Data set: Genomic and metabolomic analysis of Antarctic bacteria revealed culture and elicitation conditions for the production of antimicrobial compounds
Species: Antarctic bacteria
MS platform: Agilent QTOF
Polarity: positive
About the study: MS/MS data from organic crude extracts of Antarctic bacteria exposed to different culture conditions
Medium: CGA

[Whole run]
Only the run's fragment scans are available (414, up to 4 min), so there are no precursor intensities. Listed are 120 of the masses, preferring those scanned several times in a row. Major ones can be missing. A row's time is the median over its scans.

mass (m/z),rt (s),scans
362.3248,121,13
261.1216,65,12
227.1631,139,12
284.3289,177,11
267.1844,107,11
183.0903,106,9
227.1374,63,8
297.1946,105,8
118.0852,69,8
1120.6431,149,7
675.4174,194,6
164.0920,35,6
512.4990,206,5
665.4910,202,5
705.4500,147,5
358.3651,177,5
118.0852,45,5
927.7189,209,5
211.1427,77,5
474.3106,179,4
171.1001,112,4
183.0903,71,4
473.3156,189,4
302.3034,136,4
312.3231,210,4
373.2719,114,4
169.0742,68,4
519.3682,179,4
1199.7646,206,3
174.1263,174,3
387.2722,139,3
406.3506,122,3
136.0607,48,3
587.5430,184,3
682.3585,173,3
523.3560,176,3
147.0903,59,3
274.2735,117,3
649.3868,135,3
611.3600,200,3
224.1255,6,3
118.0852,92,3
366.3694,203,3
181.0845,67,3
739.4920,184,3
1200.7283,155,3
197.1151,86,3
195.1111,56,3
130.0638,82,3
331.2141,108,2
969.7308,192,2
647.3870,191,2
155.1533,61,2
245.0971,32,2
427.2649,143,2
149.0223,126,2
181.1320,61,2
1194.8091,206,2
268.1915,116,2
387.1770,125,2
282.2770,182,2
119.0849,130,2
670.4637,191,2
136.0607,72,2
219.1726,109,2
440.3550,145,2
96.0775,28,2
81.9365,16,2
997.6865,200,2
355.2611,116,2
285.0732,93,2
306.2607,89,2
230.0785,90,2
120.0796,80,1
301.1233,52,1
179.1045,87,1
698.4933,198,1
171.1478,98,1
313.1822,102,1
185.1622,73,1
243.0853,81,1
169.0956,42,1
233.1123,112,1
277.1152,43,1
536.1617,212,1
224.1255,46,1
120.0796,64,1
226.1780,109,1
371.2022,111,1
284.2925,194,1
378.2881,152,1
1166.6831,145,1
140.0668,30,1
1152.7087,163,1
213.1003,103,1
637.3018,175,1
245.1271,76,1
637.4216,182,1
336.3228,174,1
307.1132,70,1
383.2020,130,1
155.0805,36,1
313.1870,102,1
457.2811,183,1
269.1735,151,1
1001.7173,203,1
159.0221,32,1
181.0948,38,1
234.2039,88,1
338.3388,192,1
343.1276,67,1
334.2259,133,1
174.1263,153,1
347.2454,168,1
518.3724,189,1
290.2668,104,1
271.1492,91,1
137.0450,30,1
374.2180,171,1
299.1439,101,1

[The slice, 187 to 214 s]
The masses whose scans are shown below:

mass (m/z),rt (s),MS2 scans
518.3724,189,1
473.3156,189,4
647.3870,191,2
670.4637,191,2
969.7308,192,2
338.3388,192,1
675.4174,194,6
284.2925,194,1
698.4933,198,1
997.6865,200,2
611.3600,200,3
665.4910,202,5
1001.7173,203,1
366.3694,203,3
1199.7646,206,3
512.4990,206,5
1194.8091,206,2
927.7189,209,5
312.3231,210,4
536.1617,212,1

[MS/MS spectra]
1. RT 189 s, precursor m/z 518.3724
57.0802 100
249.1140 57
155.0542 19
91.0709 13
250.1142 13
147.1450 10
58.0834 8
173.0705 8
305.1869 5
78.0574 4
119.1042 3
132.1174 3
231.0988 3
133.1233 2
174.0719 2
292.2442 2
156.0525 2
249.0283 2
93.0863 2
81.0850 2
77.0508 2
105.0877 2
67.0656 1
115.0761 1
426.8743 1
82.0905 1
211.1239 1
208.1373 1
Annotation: Ion formula probably C31H53NO3P+. This scan alone may not settle the call. Much of the strong signal is not assigned to this ion.

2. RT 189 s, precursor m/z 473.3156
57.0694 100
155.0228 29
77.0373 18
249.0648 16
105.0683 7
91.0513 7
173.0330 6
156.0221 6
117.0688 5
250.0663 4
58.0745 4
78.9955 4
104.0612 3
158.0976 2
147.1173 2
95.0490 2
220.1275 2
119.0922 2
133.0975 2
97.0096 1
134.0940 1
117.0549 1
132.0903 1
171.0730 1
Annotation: Composition C29H46O3P+; not identified further. Estimated probability 0.98.
Peak formulas, by exact mass:
  57.0694 C4H9+
  77.0373 C6H5+
  105.0683 C8H9+
  117.0688 C9H9+
  249.0648 C13H14O3P+

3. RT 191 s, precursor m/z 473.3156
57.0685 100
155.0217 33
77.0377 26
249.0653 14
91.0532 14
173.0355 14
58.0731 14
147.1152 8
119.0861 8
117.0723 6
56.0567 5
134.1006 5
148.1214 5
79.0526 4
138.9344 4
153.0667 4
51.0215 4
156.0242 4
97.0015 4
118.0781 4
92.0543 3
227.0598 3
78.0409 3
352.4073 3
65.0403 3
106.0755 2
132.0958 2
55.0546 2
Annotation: Composition C29H46O3P+; not identified further. Estimated probability 0.98.
Peak formulas, by exact mass:
  51.0215 C4H3+
  57.0685 C4H9+
  77.0377 C6H5+
  79.0526 C6H7+
  91.0532 C7H7+
  119.0861 C9H11+
  147.1152 C11H15+
  153.0667 C5H14O3P+
  173.0355 C7H10O3P+
  249.0653 C13H14O3P+

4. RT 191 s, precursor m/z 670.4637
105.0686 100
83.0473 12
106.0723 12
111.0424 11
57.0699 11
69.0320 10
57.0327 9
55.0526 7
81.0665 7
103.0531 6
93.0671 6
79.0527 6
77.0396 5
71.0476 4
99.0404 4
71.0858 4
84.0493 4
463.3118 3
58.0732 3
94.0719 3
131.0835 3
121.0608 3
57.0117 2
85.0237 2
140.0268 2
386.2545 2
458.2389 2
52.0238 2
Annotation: Ion formula probably C40H64NO7+. Estimated probability 0.54.
Structure candidates for C40H60O7 [M+NH4]+, most likely first:
  CCCCCCCCCCCCCCCCCC(=O)OCC(O)C1OC(c2ccc(C)cc2)OC2COC(c3ccc(C)cc3)OC21: 0.38
  other: 0.62
Peak formulas, by exact mass:
  55.0526 C4H7+
  57.0327 C3H5O+
  57.0699 C4H9+
  69.0320 C4H5O+
  71.0476 C4H7O+
  77.0396 C6H5+
  79.0527 C6H7+
  83.0473 C5H7O+
  103.0531 C8H7+
  105.0686 C8H9+
  111.0424 C6H7O2+

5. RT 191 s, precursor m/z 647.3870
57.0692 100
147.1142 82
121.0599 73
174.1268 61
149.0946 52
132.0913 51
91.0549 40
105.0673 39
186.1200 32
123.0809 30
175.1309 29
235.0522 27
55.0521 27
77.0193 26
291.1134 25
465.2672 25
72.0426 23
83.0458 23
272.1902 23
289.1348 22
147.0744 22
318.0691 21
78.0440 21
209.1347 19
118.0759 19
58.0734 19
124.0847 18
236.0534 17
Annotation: Fragments with one fitting formula: 147.0744 C5H11N2O3+, 72.0426 C3H6NO+, 57.0692 C4H9+.

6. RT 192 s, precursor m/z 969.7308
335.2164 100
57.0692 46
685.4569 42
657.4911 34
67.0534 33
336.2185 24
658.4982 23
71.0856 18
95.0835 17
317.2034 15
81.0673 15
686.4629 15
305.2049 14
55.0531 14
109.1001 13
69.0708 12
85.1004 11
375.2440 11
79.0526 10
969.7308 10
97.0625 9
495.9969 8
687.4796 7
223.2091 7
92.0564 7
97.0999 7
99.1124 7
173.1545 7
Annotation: Ion formula probably C57H102NaO10+.
Peak formulas, by exact mass:
  55.0531 C4H7+
  57.0692 C4H9+
  67.0534 C5H7+
  69.0708 C5H9+
  71.0856 C5H11+
  85.1004 C6H13+
  97.0625 C4H10NaO+
  97.0999 C7H13+
  109.1001 C8H13+
  173.1545 C10H21O2+
  305.2049 C17H30NaO3+
  335.2164 C18H32NaO4+
  685.4569 C39H66NaO8+
  969.7308 C57H102NaO10+ (precursor)

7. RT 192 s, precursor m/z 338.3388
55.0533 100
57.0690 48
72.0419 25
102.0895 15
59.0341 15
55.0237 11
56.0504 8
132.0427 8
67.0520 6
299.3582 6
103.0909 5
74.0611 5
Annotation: A weak lead: FA 22:1 amide, C22H43NO, [M+H]+. Estimated probability 0.56.
Peak formulas, by exact mass:
  55.0533 C4H7+
  56.0504 C3H6N+
  57.0690 C4H9+
  74.0611 C3H8NO+
  102.0895 C5H12NO+

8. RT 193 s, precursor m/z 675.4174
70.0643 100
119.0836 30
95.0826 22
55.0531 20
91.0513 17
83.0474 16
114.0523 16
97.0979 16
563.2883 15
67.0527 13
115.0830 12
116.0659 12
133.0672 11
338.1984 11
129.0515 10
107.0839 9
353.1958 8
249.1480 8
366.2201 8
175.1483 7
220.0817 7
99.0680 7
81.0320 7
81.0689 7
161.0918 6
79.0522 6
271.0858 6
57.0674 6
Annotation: Fragments with one fitting formula: 70.0643 C4H8N+, 55.0531 C4H7+.

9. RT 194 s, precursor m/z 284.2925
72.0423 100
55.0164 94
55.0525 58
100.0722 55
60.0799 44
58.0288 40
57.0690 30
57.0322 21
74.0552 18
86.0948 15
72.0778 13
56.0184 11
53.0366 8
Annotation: C18H38NO+; most likely C18H37NO as [M+H]+. No structure assigned. Estimated probability 0.83.
Peak formulas, by exact mass:
  55.0164 C3H3O+
  55.0525 C4H7+
  57.0322 C3H5O+
  57.0690 C4H9+
  58.0288 C2H4NO+
  60.0799 C3H10N+
  86.0948 C5H12N+

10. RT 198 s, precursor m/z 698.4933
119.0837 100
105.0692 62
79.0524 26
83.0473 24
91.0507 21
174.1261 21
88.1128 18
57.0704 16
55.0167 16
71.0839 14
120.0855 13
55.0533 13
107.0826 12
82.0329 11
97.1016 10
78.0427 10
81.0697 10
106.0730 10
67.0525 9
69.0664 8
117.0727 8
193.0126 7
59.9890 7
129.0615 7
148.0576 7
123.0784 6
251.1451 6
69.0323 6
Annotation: Fragments with one fitting formula: 97.1016 C7H13+, 88.1128 C5H14N+, 71.0839 C5H11+, 57.0704 C4H9+, 55.0533 C4H7+, 55.0167 C3H3O+.

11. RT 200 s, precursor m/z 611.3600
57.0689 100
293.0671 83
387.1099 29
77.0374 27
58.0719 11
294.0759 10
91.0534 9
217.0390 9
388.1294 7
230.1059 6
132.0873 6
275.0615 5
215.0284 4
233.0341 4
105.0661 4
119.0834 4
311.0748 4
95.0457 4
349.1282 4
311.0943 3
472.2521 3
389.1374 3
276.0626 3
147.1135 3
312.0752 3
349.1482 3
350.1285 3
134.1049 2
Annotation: C40H52O3P+; most likely C40H51O3P as [M+H]+. No structure assigned. Estimated probability 0.96.
Structure candidates for C40H51O3P [M+H]+, most likely first:
  CC(C)(C)c1ccc(OP(=O)(Oc2ccc(C(C)(C)C)cc2C(C)(C)C)c2ccc(-c3ccccc3)cc2)c(C(C)(C)C)c1: 0.07
  CC(C)(C)c1ccc(OP(Oc2ccccc2-c2ccccc2)Oc2ccc(C(C)(C)C)cc2C(C)(C)C)c(C(C)(C)C)c1 (in silico): 0.05
  CC(C)(C)c1ccc(OP(Oc2ccc(-c3ccccc3)cc2)Oc2ccc(C(C)(C)C)cc2C(C)(C)C)c(C(C)(C)C)c1 (in silico): 0.03
  other: 0.85
Peak formulas, by exact mass:
  57.0689 C4H9+
  77.0374 C6H5+
  91.0534 C7H7+
  233.0341 C12H10O3P+
  387.1099 C24H20O3P+

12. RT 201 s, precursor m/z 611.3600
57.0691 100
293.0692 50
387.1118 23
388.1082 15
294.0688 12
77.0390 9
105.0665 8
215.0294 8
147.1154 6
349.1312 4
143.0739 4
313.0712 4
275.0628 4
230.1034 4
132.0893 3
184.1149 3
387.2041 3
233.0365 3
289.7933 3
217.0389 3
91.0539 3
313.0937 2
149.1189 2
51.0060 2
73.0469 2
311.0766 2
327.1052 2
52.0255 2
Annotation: C40H52O3P+; most likely C40H51O3P as [M+H]+. No structure assigned. Estimated probability 0.95. Class: Benzene and substituted derivatives.
Structure candidates for C40H51O3P [M+H]+, most likely first:
  CC(C)(C)c1ccc(OP(=O)(Oc2ccc(C(C)(C)C)cc2C(C)(C)C)c2ccc(-c3ccccc3)cc2)c(C(C)(C)C)c1: 0.07
  CC(C)(C)c1ccc(OP(Oc2ccccc2-c2ccccc2)Oc2ccc(C(C)(C)C)cc2C(C)(C)C)c(C(C)(C)C)c1 (in silico): 0.05
  CC(C)(C)c1ccc(OP(Oc2ccc(-c3ccccc3)cc2)Oc2ccc(C(C)(C)C)cc2C(C)(C)C)c(C(C)(C)C)c1 (in silico): 0.03
  other: 0.85
Peak formulas, by exact mass:
  57.0691 C4H9+
  77.0390 C6H5+
  147.1154 C11H15+
  387.1118 C24H20O3P+

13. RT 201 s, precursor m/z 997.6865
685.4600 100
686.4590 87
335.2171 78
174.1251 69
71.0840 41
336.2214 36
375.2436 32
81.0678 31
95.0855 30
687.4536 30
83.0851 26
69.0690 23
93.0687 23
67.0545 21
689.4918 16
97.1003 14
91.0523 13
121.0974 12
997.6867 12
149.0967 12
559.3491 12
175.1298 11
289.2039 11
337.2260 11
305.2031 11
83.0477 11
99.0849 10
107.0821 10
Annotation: Ion formula probably C57H98NaO12+.
Peak formulas, by exact mass:
  67.0545 C5H7+
  69.0690 C5H9+
  71.0840 C5H11+
  83.0851 C6H11+
  95.0855 C7H11+
  97.1003 C7H13+
  149.0967 C10H13O+
  335.2171 C18H32NaO4+
  997.6867 C57H98NaO12+ (precursor)

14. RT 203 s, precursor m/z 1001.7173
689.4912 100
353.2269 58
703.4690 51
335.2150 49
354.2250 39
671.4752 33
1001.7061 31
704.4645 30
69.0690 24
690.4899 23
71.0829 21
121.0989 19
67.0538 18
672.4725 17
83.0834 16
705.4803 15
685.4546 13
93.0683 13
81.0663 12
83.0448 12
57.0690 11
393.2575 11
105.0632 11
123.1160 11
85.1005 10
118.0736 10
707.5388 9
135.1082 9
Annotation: Ion formula probably C57H102NaO12+.
Peak formulas, by exact mass:
  57.0690 C4H9+
  67.0538 C5H7+
  69.0690 C5H9+
  83.0448 C3H8NaO+
  85.1005 C6H13+
  123.1160 C9H15+
  335.2150 C18H32NaO4+
  671.4752 C37H67O10+
  685.4546 C37H65O11+

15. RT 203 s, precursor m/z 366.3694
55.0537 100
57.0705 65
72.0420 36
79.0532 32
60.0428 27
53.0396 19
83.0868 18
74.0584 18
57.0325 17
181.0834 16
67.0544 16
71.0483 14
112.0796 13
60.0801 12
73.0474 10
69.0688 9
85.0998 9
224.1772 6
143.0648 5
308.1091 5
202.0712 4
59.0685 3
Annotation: Fragments with one fitting formula: 85.0998 C6H13+, 83.0868 C6H11+, 74.0584 C3H8NO+, 69.0688 C5H9+, 67.0544 C5H7+, 60.0801 C3H10N+, 60.0428 C2H6NO+, 57.0705 C4H9+, 57.0325 C3H5O+, 55.0537 C4H7+, 53.0396 C4H5+.

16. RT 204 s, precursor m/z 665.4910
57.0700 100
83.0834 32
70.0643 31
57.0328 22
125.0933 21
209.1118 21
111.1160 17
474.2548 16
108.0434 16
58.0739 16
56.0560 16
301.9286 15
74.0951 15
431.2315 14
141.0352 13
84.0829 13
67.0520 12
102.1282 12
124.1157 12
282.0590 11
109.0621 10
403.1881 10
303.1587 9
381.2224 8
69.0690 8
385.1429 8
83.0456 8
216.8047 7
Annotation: Fragments with one fitting formula: 111.1160 C8H15+, 102.1282 C6H16N+, 74.0951 C4H12N+, 70.0643 C4H8N+, 69.0690 C5H9+, 57.0700 C4H9+, 57.0328 C3H5O+.

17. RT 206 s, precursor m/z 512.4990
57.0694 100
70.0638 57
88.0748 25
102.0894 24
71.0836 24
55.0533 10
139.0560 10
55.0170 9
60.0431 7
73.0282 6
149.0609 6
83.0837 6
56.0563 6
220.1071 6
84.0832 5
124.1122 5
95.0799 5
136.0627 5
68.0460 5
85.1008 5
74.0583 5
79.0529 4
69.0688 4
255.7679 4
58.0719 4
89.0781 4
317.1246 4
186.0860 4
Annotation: Candidate ion formulas, none certain: C32H66NO3+ 0.53. If C32H66NO3+: fragment formulas: 124.1122 C8H14N+, 102.0894 C5H12NO+, 88.0748 C4H10NO+, 85.1008 C6H13+, 83.0837 C6H11+, 79.0529 C6H7+, 74.0583 C3H8NO+, 73.0282 C3H5O2+, 70.0638 C4H8N+, 69.0688 C5H9+, 60.0431 C2H6NO+, 57.0694 C4H9+, 55.0533 C4H7+, 55.0170 C3H3O+.

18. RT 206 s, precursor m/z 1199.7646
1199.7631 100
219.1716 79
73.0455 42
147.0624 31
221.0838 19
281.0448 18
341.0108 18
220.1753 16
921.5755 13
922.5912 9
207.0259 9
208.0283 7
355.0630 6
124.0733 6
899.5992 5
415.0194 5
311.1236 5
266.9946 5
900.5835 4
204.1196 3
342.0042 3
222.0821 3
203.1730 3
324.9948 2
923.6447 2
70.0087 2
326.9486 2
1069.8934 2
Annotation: [M+Na]+ of C73H108O12; best candidate, uncertain: Antioxidant 1010, CC(C)(C)c1cc(CCC(=O)OCC(COC(=O)CCc2cc(C(C)(C)C)c(O)c(C(C)(C)C)c2)(COC(=O)CCc2cc(C(C)(C)C)c(O)c(C(C)(C)C)c2)COC(=O)CCc2cc(C(C)(C)C)c(O)c(C(C)(C)C)c2)cc(C(C)(C)C)c1O. Estimated probability 0.59.
Structure candidates for C73H108O12 [M+Na]+, most likely first:
  Antioxidant 1010, CC(C)(C)c1cc(CCC(=O)OCC(COC(=O)CCc2cc(C(C)(C)C)c(O)c(C(C)(C)C)c2)(COC(=O)CCc2cc(C(C)(C)C)c(O)c(C(C)(C)C)c2)COC(=O)CCc2cc(C(C)(C)C)c(O)c(C(C)(C)C)c2)cc(C(C)(C)C)c1O: 0.59
  other: 0.41
Peak formulas, by exact mass:
  207.0259 C8H8NaO5+
  1199.7631 C73H108NaO12+ (precursor)

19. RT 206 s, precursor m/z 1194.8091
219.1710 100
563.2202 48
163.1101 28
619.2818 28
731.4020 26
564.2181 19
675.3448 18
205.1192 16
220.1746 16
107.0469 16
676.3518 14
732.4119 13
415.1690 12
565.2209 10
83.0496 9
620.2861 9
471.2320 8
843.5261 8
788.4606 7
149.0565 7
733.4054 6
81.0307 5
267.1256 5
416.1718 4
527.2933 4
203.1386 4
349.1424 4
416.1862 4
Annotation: Elutes with scan 18, and together they fit one molecule, C73H108O12, as [M+Na]+ there and [M+NH4]+ here. So this ion is probably C73H112NO12+.

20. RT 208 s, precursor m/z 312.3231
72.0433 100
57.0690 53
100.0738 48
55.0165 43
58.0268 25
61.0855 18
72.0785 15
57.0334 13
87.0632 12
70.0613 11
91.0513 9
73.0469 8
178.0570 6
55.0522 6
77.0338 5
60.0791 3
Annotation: C20H42NO+; most likely C20H41NO as [M+H]+. No structure assigned. Estimated probability 0.85.
Peak formulas, by exact mass:
  55.0165 C3H3O+
  57.0334 C3H5O+
  57.0690 C4H9+
  72.0433 C3H6NO+
  100.0738 C5H10NO+

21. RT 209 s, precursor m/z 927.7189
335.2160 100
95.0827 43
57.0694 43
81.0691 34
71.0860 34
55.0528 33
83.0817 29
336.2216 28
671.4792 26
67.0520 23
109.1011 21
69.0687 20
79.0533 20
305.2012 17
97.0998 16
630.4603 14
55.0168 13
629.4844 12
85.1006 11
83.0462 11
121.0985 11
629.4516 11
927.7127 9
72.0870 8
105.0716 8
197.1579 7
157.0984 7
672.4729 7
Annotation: Ion formula probably C55H100NaO9+.
Peak formulas, by exact mass:
  55.0528 C4H7+
  57.0694 C4H9+
  69.0687 C5H9+
  71.0860 C5H11+
  79.0533 C6H7+
  81.0691 C6H9+
  83.0462 C3H8NaO+
  85.1006 C6H13+
  97.0998 C7H13+
  109.1011 C8H13+
  335.2160 C18H32NaO4+
  629.4516 C33H66NaO9+
  671.4792 C39H68NaO7+
  927.7127 C55H100NaO9+ (precursor)

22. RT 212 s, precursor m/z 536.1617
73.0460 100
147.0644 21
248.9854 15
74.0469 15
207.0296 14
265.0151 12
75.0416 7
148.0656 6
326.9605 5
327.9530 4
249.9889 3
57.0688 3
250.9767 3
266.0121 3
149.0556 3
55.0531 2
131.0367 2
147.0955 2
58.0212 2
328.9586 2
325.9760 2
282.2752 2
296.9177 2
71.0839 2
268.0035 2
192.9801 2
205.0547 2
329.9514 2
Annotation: Reads as siloxane background ion. Estimated probability 0.95.

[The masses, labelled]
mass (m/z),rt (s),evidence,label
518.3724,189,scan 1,tentatively C31H53NO3P+ (the spectrum may be mixed)
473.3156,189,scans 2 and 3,C29H46O3P+
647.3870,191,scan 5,not assigned
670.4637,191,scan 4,tentatively C40H64NO7+
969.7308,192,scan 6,tentatively C57H102NaO10+
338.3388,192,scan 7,"tentatively FA 22:1 amide, C22H43NO [M+H]+, usually a lab contaminant"
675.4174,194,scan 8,not assigned
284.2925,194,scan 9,probably C18H37NO [M+H]+
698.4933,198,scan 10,not assigned
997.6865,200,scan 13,tentatively C57H98NaO12+
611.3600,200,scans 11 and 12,probably C40H51O3P [M+H]+
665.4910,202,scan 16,not assigned
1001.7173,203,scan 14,tentatively C57H102NaO12+
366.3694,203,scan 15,not assigned
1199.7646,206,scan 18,"tentatively Antioxidant 1010, C73H108O12 [M+Na]+, usually a lab contaminant"
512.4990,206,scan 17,not assigned
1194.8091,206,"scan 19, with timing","probably [M+NH4]+ of the molecule that gives 1199.7646 (tentatively Antioxidant 1010), usually a lab contaminant"
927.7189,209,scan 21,tentatively C55H100NaO9+
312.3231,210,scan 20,probably C20H41NO [M+H]+
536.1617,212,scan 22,probably a siloxane background ion

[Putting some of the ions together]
- At 206 s, 2 masses probably come from one molecule, tentatively Antioxidant 1010 (C73H108O12), usually a lab contaminant: 1199.7646 [M+Na]+ and 1194.8091 [M+NH4]+.